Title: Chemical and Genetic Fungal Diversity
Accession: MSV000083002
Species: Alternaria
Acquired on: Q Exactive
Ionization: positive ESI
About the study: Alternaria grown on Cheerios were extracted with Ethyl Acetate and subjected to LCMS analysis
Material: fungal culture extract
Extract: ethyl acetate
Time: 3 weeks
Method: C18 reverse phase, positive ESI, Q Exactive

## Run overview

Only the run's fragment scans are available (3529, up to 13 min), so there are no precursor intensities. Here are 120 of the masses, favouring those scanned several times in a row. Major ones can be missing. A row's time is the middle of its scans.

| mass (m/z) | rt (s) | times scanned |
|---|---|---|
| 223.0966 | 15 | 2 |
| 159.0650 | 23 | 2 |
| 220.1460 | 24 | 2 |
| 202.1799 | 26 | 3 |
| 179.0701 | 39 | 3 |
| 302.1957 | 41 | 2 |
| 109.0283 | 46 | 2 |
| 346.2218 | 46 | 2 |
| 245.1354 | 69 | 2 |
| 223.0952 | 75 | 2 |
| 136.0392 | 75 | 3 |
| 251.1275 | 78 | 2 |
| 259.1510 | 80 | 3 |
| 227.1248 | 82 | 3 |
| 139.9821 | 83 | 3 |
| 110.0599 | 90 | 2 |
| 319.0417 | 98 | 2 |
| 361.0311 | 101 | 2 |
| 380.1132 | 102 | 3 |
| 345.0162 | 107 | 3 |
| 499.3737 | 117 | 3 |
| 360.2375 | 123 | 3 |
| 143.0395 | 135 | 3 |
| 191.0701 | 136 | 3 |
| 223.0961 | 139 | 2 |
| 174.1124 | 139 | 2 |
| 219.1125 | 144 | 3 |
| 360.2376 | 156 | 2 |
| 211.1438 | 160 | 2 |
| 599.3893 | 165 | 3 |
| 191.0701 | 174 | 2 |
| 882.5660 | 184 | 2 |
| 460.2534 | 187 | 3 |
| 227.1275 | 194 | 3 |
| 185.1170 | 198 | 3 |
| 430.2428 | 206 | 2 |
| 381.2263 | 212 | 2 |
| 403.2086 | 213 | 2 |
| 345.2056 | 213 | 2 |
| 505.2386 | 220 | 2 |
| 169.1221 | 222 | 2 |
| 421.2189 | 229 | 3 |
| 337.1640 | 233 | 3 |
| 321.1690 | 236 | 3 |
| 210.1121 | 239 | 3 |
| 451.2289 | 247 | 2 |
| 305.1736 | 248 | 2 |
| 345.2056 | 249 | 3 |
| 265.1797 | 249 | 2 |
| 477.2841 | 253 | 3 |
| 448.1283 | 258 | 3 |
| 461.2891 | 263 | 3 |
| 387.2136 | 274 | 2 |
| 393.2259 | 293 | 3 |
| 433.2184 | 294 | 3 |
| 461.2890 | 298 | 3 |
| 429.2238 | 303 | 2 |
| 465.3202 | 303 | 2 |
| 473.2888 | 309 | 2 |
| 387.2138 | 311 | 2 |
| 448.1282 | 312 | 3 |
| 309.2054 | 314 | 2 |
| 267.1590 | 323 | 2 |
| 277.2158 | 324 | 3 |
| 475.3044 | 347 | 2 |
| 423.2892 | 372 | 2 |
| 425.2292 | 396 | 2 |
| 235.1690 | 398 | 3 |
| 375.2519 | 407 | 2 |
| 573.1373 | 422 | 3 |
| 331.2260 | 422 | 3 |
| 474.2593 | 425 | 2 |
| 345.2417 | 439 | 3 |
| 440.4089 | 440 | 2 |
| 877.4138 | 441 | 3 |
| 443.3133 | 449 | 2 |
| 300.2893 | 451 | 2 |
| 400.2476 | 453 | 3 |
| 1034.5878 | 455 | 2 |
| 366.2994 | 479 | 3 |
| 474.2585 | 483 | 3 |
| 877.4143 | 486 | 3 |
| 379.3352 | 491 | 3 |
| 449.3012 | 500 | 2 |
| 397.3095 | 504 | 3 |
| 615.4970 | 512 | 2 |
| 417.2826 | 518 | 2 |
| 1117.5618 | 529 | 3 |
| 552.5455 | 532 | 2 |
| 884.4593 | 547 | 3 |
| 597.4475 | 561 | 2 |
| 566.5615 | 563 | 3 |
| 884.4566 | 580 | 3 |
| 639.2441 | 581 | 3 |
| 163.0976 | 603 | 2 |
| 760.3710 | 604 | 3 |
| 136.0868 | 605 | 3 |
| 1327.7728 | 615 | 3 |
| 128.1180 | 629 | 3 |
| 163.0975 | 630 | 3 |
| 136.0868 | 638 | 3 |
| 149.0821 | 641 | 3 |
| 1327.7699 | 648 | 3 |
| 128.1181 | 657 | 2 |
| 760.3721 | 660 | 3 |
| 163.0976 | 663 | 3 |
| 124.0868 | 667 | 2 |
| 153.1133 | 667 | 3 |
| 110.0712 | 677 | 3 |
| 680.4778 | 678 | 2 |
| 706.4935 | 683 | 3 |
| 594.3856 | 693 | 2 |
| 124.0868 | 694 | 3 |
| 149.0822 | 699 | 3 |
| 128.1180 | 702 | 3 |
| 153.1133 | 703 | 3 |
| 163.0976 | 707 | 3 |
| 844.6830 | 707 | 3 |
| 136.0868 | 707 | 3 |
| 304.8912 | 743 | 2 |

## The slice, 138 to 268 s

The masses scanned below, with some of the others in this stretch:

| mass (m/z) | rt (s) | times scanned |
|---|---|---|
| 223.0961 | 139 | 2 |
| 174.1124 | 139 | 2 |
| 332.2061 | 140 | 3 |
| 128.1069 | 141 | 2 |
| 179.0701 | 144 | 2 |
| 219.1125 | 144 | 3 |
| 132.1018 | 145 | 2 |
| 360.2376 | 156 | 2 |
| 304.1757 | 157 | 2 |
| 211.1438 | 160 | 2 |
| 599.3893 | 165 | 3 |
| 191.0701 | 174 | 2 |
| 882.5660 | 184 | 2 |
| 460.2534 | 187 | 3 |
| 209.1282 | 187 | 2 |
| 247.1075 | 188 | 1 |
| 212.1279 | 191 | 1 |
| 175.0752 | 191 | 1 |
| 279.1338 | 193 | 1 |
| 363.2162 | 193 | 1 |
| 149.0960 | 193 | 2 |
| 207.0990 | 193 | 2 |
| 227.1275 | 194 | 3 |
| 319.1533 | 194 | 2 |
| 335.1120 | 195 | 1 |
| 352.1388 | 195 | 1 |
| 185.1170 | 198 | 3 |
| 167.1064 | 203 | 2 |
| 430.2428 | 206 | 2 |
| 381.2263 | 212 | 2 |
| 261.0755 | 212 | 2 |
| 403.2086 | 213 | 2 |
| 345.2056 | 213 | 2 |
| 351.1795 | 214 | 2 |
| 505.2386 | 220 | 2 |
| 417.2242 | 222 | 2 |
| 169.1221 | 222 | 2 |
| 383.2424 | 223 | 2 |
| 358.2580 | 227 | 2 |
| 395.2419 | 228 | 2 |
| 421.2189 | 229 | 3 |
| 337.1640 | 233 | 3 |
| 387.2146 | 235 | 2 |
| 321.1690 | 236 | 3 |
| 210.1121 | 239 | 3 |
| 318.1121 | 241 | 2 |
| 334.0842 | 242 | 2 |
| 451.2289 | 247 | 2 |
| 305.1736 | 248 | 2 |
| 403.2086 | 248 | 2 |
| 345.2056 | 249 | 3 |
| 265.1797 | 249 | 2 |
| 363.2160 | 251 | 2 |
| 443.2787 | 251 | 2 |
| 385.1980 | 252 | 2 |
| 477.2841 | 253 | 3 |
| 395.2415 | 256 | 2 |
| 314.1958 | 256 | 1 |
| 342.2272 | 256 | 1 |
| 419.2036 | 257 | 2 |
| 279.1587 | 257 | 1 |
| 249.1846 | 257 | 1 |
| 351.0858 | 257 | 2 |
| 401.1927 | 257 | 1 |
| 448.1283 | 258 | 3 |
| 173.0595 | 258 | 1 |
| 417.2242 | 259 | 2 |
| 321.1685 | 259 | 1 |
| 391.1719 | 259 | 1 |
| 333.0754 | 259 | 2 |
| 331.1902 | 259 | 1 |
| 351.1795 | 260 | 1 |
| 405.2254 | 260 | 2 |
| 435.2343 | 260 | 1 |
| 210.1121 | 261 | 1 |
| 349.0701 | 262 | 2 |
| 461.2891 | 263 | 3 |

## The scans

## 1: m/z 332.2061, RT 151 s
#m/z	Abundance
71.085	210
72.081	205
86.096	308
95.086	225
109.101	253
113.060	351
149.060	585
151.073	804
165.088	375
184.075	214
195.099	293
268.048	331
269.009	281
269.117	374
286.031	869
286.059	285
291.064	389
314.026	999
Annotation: Best ion formula, uncertain: C16H30NO6+. A better scan would help confirm this. Some main peaks are unassigned, so the spectrum may be mixed.

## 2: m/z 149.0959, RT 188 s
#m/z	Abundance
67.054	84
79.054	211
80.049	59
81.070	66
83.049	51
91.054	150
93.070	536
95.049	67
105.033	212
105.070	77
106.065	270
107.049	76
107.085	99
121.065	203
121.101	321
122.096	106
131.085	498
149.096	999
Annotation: Composition C10H13O+; not identified further.
Fragment ions: m/z 67.054 C5H7+ (C5H6O lost) | m/z 79.054 C6H7+ (C4H6O lost) | m/z 81.070 C6H9+ (C4H4O lost) | m/z 83.049 C5H7O+ (C5H6 lost) | m/z 91.054 C7H7+ (C3H6O lost) | m/z 93.070 C7H9+ (C3H4O lost) | m/z 95.049 C6H7O+ (C4H6 lost) | m/z 105.033 C7H5O+ (C3H8 lost) | m/z 105.070 C8H9+ (C2H4O lost) | m/z 107.049 C7H7O+ (C3H6 lost) | m/z 107.085 C8H11+ (C2H2O lost) | m/z 121.065 C8H9O+ (C2H4 lost) | m/z 131.085 C10H11+ (H2O lost) | m/z 149.096 precursor

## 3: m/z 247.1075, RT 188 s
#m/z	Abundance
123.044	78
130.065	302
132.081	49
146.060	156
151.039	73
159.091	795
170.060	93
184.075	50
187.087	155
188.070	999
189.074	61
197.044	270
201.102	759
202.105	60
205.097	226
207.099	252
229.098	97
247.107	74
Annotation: Neutral formula C13H14N2O3 ([M+H]+); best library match N-Acetyltryptophan, SMILES C(C)(O)=NC(Cc1c[nH]c2ccccc12)C(=O)O. Isomers are not excluded. Belongs to Organic acids and derivatives / Carboxylic acids and derivatives.
Fragment ions: m/z 130.065 C9H8N+ indolylmethyl (quinolinium) | m/z 132.081 C9H10N+ from *Cc1c[nH]c2ccccc12 | m/z 146.060 C9H8NO+ | m/z 159.091 C10H11N2+ tryptophan immonium | m/z 170.060 C11H8NO+ (C2H7NO2 lost) | m/z 184.075 C12H10NO+ (CH5NO2 lost) | m/z 187.087 C11H11N2O+ (C2H4O2 lost) | m/z 188.070 C11H10NO2+ from *C(Cc1c[nH]c2ccccc12)C(=O)O | m/z 201.102 C12H13N2O+ (CH2O2 lost) | m/z 205.097 C11H13N2O2+ (C2H2O lost) | m/z 247.107 precursor

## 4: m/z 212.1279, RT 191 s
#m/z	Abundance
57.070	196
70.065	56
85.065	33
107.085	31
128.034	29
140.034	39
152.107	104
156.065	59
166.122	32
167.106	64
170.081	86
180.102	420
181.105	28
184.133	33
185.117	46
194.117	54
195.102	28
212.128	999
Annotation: Likely formula C11H17NO3 ([M+H]+, ion C11H18NO3+).
Fragment ions: m/z 57.070 C4H9+ | m/z 70.065 C4H8N+ | m/z 85.065 C5H9O+ | m/z 107.085 C8H11+ | m/z 128.034 C5H6NO3+ (C6H12 lost) | m/z 140.034 C6H6NO3+ (C5H12 lost) | m/z 152.107 C9H14NO+ (C2H4O2 lost) | m/z 156.065 C7H10NO3+ (C4H8 lost) | m/z 166.122 C10H16NO+ (CH2O2 lost) | m/z 167.106 C10H15O2+ (CH3NO lost) | m/z 170.081 C8H12NO3+ (C3H6 lost) | m/z 180.102 C10H14NO2+ (CH4O lost) | m/z 184.133 C10H18NO2+ (CO lost) | m/z 185.117 C10H17O3+ (HCN lost) | m/z 194.117 C11H16NO2+ (H2O lost) | m/z 195.102 C11H15O3+ (NH3 lost) | m/z 212.128 precursor

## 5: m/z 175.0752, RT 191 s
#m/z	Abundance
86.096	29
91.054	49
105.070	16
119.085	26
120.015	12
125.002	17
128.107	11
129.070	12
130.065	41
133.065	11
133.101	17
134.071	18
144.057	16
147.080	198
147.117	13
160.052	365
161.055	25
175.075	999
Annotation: Composition C11H11O2+; not identified further.
Fragment ions: m/z 91.054 C7H7+ (C4H4O2 lost) | m/z 105.070 C8H9+ (C3H2O2 lost) | m/z 119.085 C9H11+ (C2O2 lost) | m/z 147.080 C10H11O+ (CO lost) | m/z 160.052 C10H8O2+• | m/z 175.075 precursor
Possible structures for C11H10O2 [M+H]+ (probability): 4-Methoxy-1-naphthol, COc1ccc(O)c2ccccc12 0.20 | 8-Methoxynaphthalene-1-ol, COc1cccc2cccc(O)c12 0.06 | 5-methoxynaphthalen-1-ol, COc1cccc2c(O)cccc12 0.06 | other 0.68

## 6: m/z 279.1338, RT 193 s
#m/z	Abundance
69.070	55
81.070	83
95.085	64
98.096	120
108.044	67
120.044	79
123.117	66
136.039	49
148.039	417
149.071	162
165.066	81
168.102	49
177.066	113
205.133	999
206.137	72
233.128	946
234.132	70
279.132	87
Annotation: Best ion formula, uncertain: C14H19N2O4+.
Fragment ions: m/z 69.070 C5H9+ | m/z 81.070 C6H9+ | m/z 95.085 C7H11+ | m/z 98.096 C6H12N+ | m/z 108.044 C6H6NO+ | m/z 120.044 C7H6NO+ | m/z 123.117 C9H15+ | m/z 136.039 C7H6NO2+ | m/z 148.039 C8H6NO2+ | m/z 149.071 C8H9N2O+ | m/z 165.066 C8H9N2O2+ | m/z 168.102 C9H14NO2+ | m/z 177.066 C9H9N2O2+ | m/z 205.133 C12H17N2O+ (C2H2O3 lost) | m/z 233.128 C13H17N2O2+ (CH2O2 lost) | m/z 279.132 precursor

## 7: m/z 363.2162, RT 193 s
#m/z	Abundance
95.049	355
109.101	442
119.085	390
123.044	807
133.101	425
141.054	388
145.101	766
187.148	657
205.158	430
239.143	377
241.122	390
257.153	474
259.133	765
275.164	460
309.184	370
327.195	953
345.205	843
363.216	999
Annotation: Composition C21H31O5+; not identified further.
Fragment ions: m/z 95.049 C6H7O+ | m/z 109.101 C8H13+ | m/z 119.085 C9H11+ | m/z 123.044 C7H7O2+ | m/z 133.101 C10H13+ | m/z 141.054 C7H9O3+ | m/z 145.101 C11H13+ | m/z 187.148 C14H19+ | m/z 205.158 C14H21O+ | m/z 257.153 C17H21O2+ | m/z 259.133 C16H19O3+ | m/z 275.164 C17H23O3+ (C4H8O2 lost) | m/z 309.184 C21H25O2+ (3 H2O lost) | m/z 327.195 C21H27O3+ (2 H2O lost) | m/z 345.205 C21H29O4+ (H2O lost) | m/z 363.216 precursor

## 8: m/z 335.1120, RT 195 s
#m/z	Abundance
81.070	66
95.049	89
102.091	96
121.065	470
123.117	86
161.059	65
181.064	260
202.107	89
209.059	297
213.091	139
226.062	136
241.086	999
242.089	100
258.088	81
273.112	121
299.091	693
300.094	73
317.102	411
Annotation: Likely formula C17H18O7 ([M+H]+, ion C17H19O7+).
Fragment ions: m/z 81.070 C6H9+ | m/z 95.049 C6H7O+ | m/z 121.065 C8H9O+ | m/z 123.117 C9H15+ | m/z 161.059 C10H9O2+ | m/z 181.064 C13H9O+ | m/z 209.059 C14H9O2+ | m/z 213.091 C14H13O2+ | m/z 226.062 C14H10O3+• | m/z 241.086 C15H13O3+ (C2H6O4 lost) | m/z 273.112 C16H17O4+ (CH2O3 lost) | m/z 299.091 C17H15O5+ (2 H2O lost) | m/z 317.102 C17H17O6+ (H2O lost)

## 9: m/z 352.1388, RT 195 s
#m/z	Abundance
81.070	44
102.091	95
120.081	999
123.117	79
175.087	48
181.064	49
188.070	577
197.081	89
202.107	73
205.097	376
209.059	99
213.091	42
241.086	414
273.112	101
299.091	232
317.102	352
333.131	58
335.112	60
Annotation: Comes out with scan 8, and the two masses fit one molecule, C17H18O7, as [M+H]+ there and [M+NH4]+ here. The ion is then C17H22NO7+.
Fragment ions: m/z 81.070 C6H9+ | m/z 123.117 C9H15+ | m/z 181.064 C13H9O+ | m/z 188.070 C11H10NO2+ | m/z 197.081 C10H13O4+ | m/z 202.107 C9H16NO4+ | m/z 209.059 C14H9O2+ | m/z 213.091 C14H13O2+ | m/z 241.086 C15H13O3+ | m/z 273.112 C16H17O4+ (CH5NO3 lost) | m/z 299.091 C17H15O5+ (2 H2O + NH3 lost) | m/z 317.102 C17H17O6+ (H2O + NH3 lost) | m/z 335.112 C17H19O7+ (NH3 lost)

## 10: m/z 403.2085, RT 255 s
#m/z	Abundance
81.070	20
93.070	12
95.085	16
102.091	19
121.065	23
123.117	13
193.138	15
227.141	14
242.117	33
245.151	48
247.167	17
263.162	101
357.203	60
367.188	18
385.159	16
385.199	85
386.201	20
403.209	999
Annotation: Likely formula C21H32O6 ([M+Na]+, ion C21H32NaO6+).
Fragment ions: m/z 81.070 C6H9+ | m/z 93.070 C7H9+ | m/z 95.085 C7H11+ | m/z 121.065 C8H9O+ | m/z 123.117 C9H15+ | m/z 227.141 C14H20NaO+ | m/z 245.151 C14H22NaO2+ | m/z 247.167 C14H24NaO2+ | m/z 263.162 C14H24NaO3+ | m/z 357.203 C20H30NaO4+ (CH2O2 lost) | m/z 385.199 C21H30NaO5+ (H2O lost) | m/z 403.209 precursor

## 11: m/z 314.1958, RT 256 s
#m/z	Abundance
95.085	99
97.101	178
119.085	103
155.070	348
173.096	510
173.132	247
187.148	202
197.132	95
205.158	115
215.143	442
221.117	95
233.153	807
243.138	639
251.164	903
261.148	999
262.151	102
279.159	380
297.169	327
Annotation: Composition C16H28NO5+; not identified further.
Fragment ions: m/z 95.085 C7H11+ | m/z 97.101 C7H13+ | m/z 119.085 C9H11+ | m/z 155.070 C8H11O3+ | m/z 173.132 C13H17+ | m/z 187.148 C14H19+ | m/z 197.132 C15H17+ | m/z 205.158 C14H21O+ | m/z 215.143 C15H19O+ | m/z 221.117 C13H17O3+ | m/z 233.153 C15H21O2+ | m/z 243.138 C16H19O2+ | m/z 251.164 C15H23O3+ (CH5NO2 lost) | m/z 261.148 C16H21O3+ (2 H2O + NH3 lost) | m/z 279.159 C16H23O4+ (H2O + NH3 lost) | m/z 297.169 C16H25O5+ (NH3 lost)

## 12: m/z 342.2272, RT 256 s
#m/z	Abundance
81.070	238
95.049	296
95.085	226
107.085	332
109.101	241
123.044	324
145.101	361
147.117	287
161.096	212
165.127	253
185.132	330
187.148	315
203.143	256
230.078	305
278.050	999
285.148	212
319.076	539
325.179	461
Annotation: Likely formula C18H28O5 ([M+NH4]+, ion C18H32NO5+). A better scan would help confirm this.
Fragment ions: m/z 81.070 C6H9+ | m/z 95.049 C6H7O+ | m/z 95.085 C7H11+ | m/z 107.085 C8H11+ | m/z 109.101 C8H13+ | m/z 123.044 C7H7O2+ | m/z 145.101 C11H13+ | m/z 147.117 C11H15+ | m/z 161.096 C11H13O+ | m/z 165.127 C11H17O+ | m/z 185.132 C14H17+ | m/z 187.148 C14H19+

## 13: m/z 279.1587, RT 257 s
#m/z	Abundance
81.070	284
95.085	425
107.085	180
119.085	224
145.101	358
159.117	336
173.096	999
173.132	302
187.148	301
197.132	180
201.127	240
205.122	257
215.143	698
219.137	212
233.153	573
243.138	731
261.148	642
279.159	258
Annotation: Composition C16H23O4+; not identified further.
Fragment ions: m/z 81.070 C6H9+ | m/z 95.085 C7H11+ | m/z 107.085 C8H11+ | m/z 119.085 C9H11+ | m/z 145.101 C11H13+ | m/z 159.117 C12H15+ | m/z 173.096 C12H13O+ | m/z 173.132 C13H17+ | m/z 187.148 C14H19+ (C2H4O4 lost) | m/z 197.132 C15H17+ | m/z 201.127 C14H17O+ (C2H6O3 lost) | m/z 205.122 C13H17O2+ (C3H6O2 lost) | m/z 215.143 C15H19O+ (CH2O2 + H2O lost) | m/z 219.137 C14H19O2+ (C2H4O2 lost) | m/z 233.153 C15H21O2+ (CH2O2 lost) | m/z 243.138 C16H19O2+ (2 H2O lost) | m/z 261.148 C16H21O3+ (H2O lost) | m/z 279.159 precursor

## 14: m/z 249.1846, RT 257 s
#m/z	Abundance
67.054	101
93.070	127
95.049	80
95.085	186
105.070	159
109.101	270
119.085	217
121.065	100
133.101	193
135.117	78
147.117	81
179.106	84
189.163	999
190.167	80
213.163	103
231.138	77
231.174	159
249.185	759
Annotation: Composition C16H25O2+; not identified further.
Fragment ions: m/z 67.054 C5H7+ | m/z 93.070 C7H9+ | m/z 95.049 C6H7O+ | m/z 95.085 C7H11+ | m/z 105.070 C8H9+ | m/z 109.101 C8H13+ | m/z 119.085 C9H11+ | m/z 121.065 C8H9O+ | m/z 133.101 C10H13+ | m/z 135.117 C10H15+ | m/z 147.117 C11H15+ | m/z 179.106 C11H15O2+ (C5H10 lost) | m/z 189.163 C14H21+ (C2H4O2 lost) | m/z 213.163 C16H21+ (2 H2O lost) | m/z 231.174 C16H23O+ (H2O lost) | m/z 249.185 precursor

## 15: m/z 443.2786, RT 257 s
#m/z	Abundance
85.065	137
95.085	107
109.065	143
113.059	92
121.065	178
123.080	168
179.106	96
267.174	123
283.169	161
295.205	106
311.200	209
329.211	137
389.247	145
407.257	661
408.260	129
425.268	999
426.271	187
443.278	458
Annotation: Composition C27H39O5+; not identified further.
Fragment ions: m/z 85.065 C5H9O+ | m/z 95.085 C7H11+ | m/z 109.065 C7H9O+ | m/z 113.059 C6H9O2+ | m/z 121.065 C8H9O+ | m/z 123.080 C8H11O+ | m/z 179.106 C11H15O2+ | m/z 267.174 C19H23O+ | m/z 283.169 C19H23O2+ | m/z 295.205 C21H27O+ | m/z 311.200 C21H27O2+ | m/z 329.211 C21H29O3+ | m/z 389.247 C27H33O2+ (3 H2O lost) | m/z 407.257 C27H35O3+ (2 H2O lost) | m/z 425.268 C27H37O4+ (H2O lost) | m/z 443.278 precursor

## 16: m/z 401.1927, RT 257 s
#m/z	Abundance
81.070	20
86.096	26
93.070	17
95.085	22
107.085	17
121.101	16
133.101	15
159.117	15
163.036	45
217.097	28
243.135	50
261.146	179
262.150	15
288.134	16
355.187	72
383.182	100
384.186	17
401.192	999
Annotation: Neutral losses: H2O to 383.182, CH2O2 to 355.187. Low-mass fragments fit 159.117 C12H15+, 133.101 C10H13+, 107.085 C8H11+, 95.085 C7H11+, 93.070 C7H9+, 86.096 C5H12N+, 81.070 C6H9+. No confident formula. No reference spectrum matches.

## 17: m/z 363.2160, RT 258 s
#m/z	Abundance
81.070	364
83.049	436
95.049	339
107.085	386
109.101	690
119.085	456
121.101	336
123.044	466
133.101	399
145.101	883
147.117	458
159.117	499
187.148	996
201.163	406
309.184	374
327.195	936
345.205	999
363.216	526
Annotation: Composition C21H31O5+; not identified further.
Fragment ions: m/z 81.070 C6H9+ | m/z 83.049 C5H7O+ | m/z 95.049 C6H7O+ | m/z 107.085 C8H11+ | m/z 109.101 C8H13+ | m/z 119.085 C9H11+ | m/z 123.044 C7H7O2+ | m/z 133.101 C10H13+ | m/z 145.101 C11H13+ | m/z 147.117 C11H15+ | m/z 159.117 C12H15+ | m/z 187.148 C14H19+ | m/z 201.163 C15H21+ | m/z 309.184 C21H25O2+ (3 H2O lost) | m/z 327.195 C21H27O3+ (2 H2O lost) | m/z 345.205 C21H29O4+ (H2O lost) | m/z 363.216 precursor

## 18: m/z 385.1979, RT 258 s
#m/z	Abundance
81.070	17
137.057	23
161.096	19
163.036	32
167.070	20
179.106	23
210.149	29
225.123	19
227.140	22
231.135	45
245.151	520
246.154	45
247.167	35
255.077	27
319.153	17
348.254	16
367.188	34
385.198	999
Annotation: Likely formula C21H30O5 ([M+Na]+, ion C21H30NaO5+).
Fragment ions: m/z 137.057 C6H10NaO2+ | m/z 163.036 C7H8NaO3+ | m/z 179.106 C11H15O2+ | m/z 227.140 C14H20NaO+ | m/z 231.135 C13H20NaO2+ | m/z 245.151 C14H22NaO2+ | m/z 247.167 C14H24NaO2+ | m/z 367.188 C21H28NaO4+ (H2O lost) | m/z 385.198 precursor

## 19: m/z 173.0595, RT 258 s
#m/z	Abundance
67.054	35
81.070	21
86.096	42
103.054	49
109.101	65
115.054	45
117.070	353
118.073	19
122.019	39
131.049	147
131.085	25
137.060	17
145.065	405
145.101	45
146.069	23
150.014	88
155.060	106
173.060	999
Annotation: Neutral losses: CO to 145.065, C2H2O to 131.049. Low-mass fragments fit 117.070 C9H9+, 115.054 C9H7+, 103.054 C8H7+, 67.054 C5H7+. No confident formula. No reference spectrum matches.

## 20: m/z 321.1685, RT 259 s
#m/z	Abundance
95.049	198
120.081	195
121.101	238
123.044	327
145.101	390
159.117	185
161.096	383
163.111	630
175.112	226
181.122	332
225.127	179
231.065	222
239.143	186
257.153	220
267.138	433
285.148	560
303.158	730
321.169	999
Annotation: Best formula C18H24O5 as [M+H]+; not identified further.
Fragment ions: m/z 95.049 C6H7O+ | m/z 123.044 C7H7O2+ | m/z 145.101 C11H13+ | m/z 159.117 C12H15+ | m/z 161.096 C11H13O+ | m/z 163.111 C11H15O+ | m/z 175.112 C12H15O+ | m/z 181.122 C11H17O2+ | m/z 225.127 C16H17O+ | m/z 239.143 C17H19O+ | m/z 257.153 C17H21O2+ (CH2O2 + H2O lost) | m/z 267.138 C18H19O2+ (3 H2O lost) | m/z 285.148 C18H21O3+ (2 H2O lost) | m/z 303.158 C18H23O4+ (H2O lost) | m/z 321.169 precursor

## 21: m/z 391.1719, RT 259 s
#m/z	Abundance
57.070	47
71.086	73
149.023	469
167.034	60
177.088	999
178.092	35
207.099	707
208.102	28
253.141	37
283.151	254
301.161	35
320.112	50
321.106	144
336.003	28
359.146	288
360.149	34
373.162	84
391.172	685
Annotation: Likely formula C19H28O7 ([M+Na]+, ion C19H28NaO7+).
Fragment ions: m/z 57.070 C4H9+ | m/z 71.086 C5H11+ | m/z 149.023 C8H5O3+ | m/z 167.034 C8H7O4+ | m/z 177.088 C9H14NaO2+ | m/z 207.099 C10H16NaO3+ | m/z 283.151 C13H24NaO5+ | m/z 359.146 C18H24NaO6+ (CH4O lost) | m/z 373.162 C19H26NaO6+ (H2O lost) | m/z 391.172 precursor

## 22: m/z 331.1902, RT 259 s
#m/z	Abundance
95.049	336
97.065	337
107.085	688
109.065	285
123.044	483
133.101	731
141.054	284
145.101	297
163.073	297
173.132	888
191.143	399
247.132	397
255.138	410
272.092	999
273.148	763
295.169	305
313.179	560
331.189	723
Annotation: Composition C20H27O4+; not identified further.
Fragment ions: m/z 95.049 C6H7O+ | m/z 97.065 C6H9O+ | m/z 107.085 C8H11+ | m/z 109.065 C7H9O+ | m/z 123.044 C7H7O2+ | m/z 133.101 C10H13+ | m/z 141.054 C7H9O3+ | m/z 145.101 C11H13+ | m/z 173.132 C13H17+ | m/z 191.143 C13H19O+ | m/z 247.132 C15H19O3+ (C5H8O lost) | m/z 255.138 C17H19O2+ (C3H8O2 lost) | m/z 273.148 C17H21O3+ (C3H6O lost) | m/z 295.169 C20H23O2+ (2 H2O lost) | m/z 313.179 C20H25O3+ (H2O lost) | m/z 331.189 precursor

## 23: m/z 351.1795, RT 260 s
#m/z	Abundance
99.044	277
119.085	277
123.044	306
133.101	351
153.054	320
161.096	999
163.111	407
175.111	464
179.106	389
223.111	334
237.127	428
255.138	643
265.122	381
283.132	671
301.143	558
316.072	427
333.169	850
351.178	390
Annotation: Likely formula C19H26O6 ([M+H]+, ion C19H27O6+).
Fragment ions: m/z 99.044 C5H7O2+ | m/z 119.085 C9H11+ | m/z 123.044 C7H7O2+ | m/z 133.101 C10H13+ | m/z 153.054 C8H9O3+ | m/z 161.096 C11H13O+ | m/z 163.111 C11H15O+ | m/z 175.111 C12H15O+ | m/z 179.106 C11H15O2+ | m/z 223.111 C16H15O+ | m/z 237.127 C17H17O+ | m/z 255.138 C17H19O2+ | m/z 265.122 C18H17O2+ | m/z 283.132 C18H19O3+ | m/z 301.143 C18H21O4+ | m/z 333.169 C19H25O5+ (H2O lost) | m/z 351.178 precursor
Possible structures for C19H26O6 [M+H]+ (probability): COC(=O)C(C)=CCCC(C)=CCC1(CC(=O)O)CC(=O)CCC1=O 0.07 | C=C(CCC(=O)O)C1CCC2(C)OC3=C(CC12)C(=O)C(OC)CC3O (in silico) 0.03 | other 0.90

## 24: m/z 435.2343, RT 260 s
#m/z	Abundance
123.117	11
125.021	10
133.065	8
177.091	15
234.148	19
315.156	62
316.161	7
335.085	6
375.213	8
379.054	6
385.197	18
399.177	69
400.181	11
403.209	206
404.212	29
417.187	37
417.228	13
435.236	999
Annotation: Likely formula C22H36O7 ([M+Na]+, ion C22H36NaO7+).
Fragment ions: m/z 123.117 C9H15+ | m/z 125.021 C4H6NaO3+ | m/z 133.065 C9H9O+ | m/z 177.091 C11H13O2+ | m/z 315.156 C17H24NaO4+ | m/z 403.209 C21H32NaO6+ (CH4O lost) | m/z 435.236 precursor

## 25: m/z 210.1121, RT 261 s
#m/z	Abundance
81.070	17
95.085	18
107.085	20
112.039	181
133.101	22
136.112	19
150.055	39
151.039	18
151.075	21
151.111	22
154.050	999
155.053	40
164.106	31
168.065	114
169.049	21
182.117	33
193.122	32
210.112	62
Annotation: Likely formula C11H15NO3 ([M+H]+, ion C11H16NO3+).
Fragment ions: m/z 112.039 C5H6NO2+ (C6H10O lost) | m/z 154.050 C7H8NO3+ (C4H8 lost) | m/z 168.065 C8H10NO3+ (C3H6 lost) | m/z 210.112 precursor

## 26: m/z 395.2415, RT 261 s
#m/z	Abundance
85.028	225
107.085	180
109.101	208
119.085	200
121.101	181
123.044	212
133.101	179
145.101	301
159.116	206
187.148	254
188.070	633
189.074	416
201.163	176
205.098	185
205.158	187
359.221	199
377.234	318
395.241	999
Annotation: Neutral losses: 2 H2O to 359.221. Low-mass fragments fit 159.116 C12H15+, 145.101 C11H13+, 133.101 C10H13+, 123.044 C7H7O2+, 119.085 C9H11+, 109.101 C8H13+, 107.085 C8H11+, 85.028 C4H5O2+. No confident formula. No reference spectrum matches.

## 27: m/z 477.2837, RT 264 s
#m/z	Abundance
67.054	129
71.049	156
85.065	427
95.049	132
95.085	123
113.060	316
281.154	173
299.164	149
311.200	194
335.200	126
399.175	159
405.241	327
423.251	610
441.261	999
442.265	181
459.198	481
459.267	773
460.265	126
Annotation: Neutral losses: 3 H2O to 423.251. Low-mass fragments fit 113.060 C6H9O2+, 95.085 C7H11+, 95.049 C6H7O+, 85.065 C5H9O+, 71.049 C4H7O+, 67.054 C5H7+. No confident formula. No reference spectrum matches.

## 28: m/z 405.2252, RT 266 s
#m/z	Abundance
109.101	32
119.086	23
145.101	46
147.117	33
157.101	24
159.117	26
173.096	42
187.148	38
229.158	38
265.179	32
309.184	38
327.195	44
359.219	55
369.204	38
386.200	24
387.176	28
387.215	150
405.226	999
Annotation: Likely formula C23H32O6 ([M+H]+, ion C23H33O6+). A better scan would help confirm this.
Fragment ions: m/z 109.101 C8H13+ | m/z 119.086 C9H11+ | m/z 145.101 C11H13+ | m/z 147.117 C11H15+ | m/z 157.101 C12H13+ | m/z 159.117 C12H15+ | m/z 173.096 C12H13O+ | m/z 187.148 C14H19+ | m/z 229.158 C16H21O+ | m/z 265.179 C16H25O3+ | m/z 309.184 C21H25O2+ | m/z 327.195 C21H27O3+ (C2H6O3 lost) | m/z 369.204 C23H29O4+ (2 H2O lost) | m/z 387.215 C23H31O5+ (H2O lost) | m/z 405.226 precursor

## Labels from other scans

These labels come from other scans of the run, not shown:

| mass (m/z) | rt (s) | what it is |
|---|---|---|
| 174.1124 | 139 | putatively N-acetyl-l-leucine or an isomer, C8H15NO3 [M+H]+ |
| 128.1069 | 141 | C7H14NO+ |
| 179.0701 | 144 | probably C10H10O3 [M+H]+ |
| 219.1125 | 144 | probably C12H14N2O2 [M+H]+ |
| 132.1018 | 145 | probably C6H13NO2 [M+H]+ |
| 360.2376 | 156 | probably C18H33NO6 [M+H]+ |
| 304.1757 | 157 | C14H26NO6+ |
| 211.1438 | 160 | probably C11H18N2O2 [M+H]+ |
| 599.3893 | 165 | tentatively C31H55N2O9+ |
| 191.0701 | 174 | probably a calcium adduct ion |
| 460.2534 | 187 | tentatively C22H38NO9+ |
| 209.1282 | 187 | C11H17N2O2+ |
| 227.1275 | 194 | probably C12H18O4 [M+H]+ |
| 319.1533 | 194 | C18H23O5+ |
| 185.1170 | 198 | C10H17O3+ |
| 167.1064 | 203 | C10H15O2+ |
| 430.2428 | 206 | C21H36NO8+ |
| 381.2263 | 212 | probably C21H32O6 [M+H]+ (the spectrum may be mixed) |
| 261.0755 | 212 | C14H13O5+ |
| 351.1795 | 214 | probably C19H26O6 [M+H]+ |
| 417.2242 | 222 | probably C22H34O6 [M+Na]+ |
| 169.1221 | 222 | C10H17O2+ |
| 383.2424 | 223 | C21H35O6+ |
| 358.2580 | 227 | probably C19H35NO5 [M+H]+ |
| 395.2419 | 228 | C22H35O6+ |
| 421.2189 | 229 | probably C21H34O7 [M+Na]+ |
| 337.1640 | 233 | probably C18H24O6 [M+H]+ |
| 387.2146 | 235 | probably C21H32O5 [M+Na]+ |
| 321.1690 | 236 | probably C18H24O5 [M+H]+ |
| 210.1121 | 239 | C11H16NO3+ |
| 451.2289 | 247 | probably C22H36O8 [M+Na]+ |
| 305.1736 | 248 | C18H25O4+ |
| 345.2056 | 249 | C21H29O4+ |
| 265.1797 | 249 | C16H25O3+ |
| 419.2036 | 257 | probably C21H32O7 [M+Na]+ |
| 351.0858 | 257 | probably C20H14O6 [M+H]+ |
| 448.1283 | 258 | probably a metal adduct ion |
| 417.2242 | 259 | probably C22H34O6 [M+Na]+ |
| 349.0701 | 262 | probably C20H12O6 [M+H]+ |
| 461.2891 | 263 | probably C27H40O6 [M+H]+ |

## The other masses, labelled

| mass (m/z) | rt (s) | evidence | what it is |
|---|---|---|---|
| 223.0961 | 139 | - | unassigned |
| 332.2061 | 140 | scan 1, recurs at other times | tentatively C16H30NO6+ (the spectrum may be mixed) (perhaps background, or a peak's tail) |
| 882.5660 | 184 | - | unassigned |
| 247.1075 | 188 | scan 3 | putatively N-Acetyltryptophan, C13H14N2O3 [M+H]+ |
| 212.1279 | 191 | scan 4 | probably C11H17NO3 [M+H]+ |
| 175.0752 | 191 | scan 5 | C11H11O2+ |
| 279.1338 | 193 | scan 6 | tentatively C14H19N2O4+ |
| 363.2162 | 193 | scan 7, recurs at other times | C21H31O5+ (perhaps background, or a peak's tail) |
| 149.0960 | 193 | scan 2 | C10H13O+ |
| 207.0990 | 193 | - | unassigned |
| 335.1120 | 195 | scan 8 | probably C17H18O7 [M+H]+ |
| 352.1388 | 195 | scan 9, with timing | probably [M+NH4]+ of the molecule that gives 335.1120 (C17H18O7) |
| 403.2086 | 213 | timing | probably [M+Na]+ of the molecule that gives 381.2263 (C21H32O6) |
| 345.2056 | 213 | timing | probably [M+H-2H2O]+ of the molecule that gives 381.2263 (C21H32O6) |
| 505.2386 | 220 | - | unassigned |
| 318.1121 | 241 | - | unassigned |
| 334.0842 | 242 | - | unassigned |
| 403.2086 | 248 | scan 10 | probably C21H32O6 [M+Na]+ |
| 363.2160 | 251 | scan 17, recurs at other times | C21H31O5+ (perhaps background, or a peak's tail) |
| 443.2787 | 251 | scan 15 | C27H39O5+ |
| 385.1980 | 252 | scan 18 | probably C21H30O5 [M+Na]+ |
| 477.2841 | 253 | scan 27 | unassigned |
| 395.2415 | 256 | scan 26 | unassigned |
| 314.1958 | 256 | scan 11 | C16H28NO5+ |
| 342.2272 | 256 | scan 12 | probably C18H28O5 [M+NH4]+ |
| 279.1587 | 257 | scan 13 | C16H23O4+ |
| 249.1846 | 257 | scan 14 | C16H25O2+ |
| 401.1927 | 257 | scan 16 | unassigned |
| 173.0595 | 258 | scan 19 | unassigned |
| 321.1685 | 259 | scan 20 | probably C18H24O5 [M+H]+ |
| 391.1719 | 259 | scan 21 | probably C19H28O7 [M+Na]+ |
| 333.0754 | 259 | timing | probably [M+H-H2O]+ of the molecule that gives 351.0858 (C20H14O6) |
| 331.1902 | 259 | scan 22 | C20H27O4+ |
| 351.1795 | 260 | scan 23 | probably C19H26O6 [M+H]+ |
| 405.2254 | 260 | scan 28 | probably C23H32O6 [M+H]+ |
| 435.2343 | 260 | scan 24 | probably C22H36O7 [M+Na]+ |
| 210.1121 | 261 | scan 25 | probably C11H15NO3 [M+H]+ |

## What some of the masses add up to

- At 195 s, 2 masses probably come from one molecule, C17H18O7: 335.1120 [M+H]+ and 352.1388 [M+NH4]+.
- At 212 s, 3 masses probably come from one molecule, C21H32O6: 381.2263 [M+H]+, 403.2086 [M+Na]+ and 345.2056 [M+H-2H2O]+.
- At 257 s, 2 masses probably come from one molecule, C20H14O6: 351.0858 [M+H]+ and 333.0754 [M+H-H2O]+.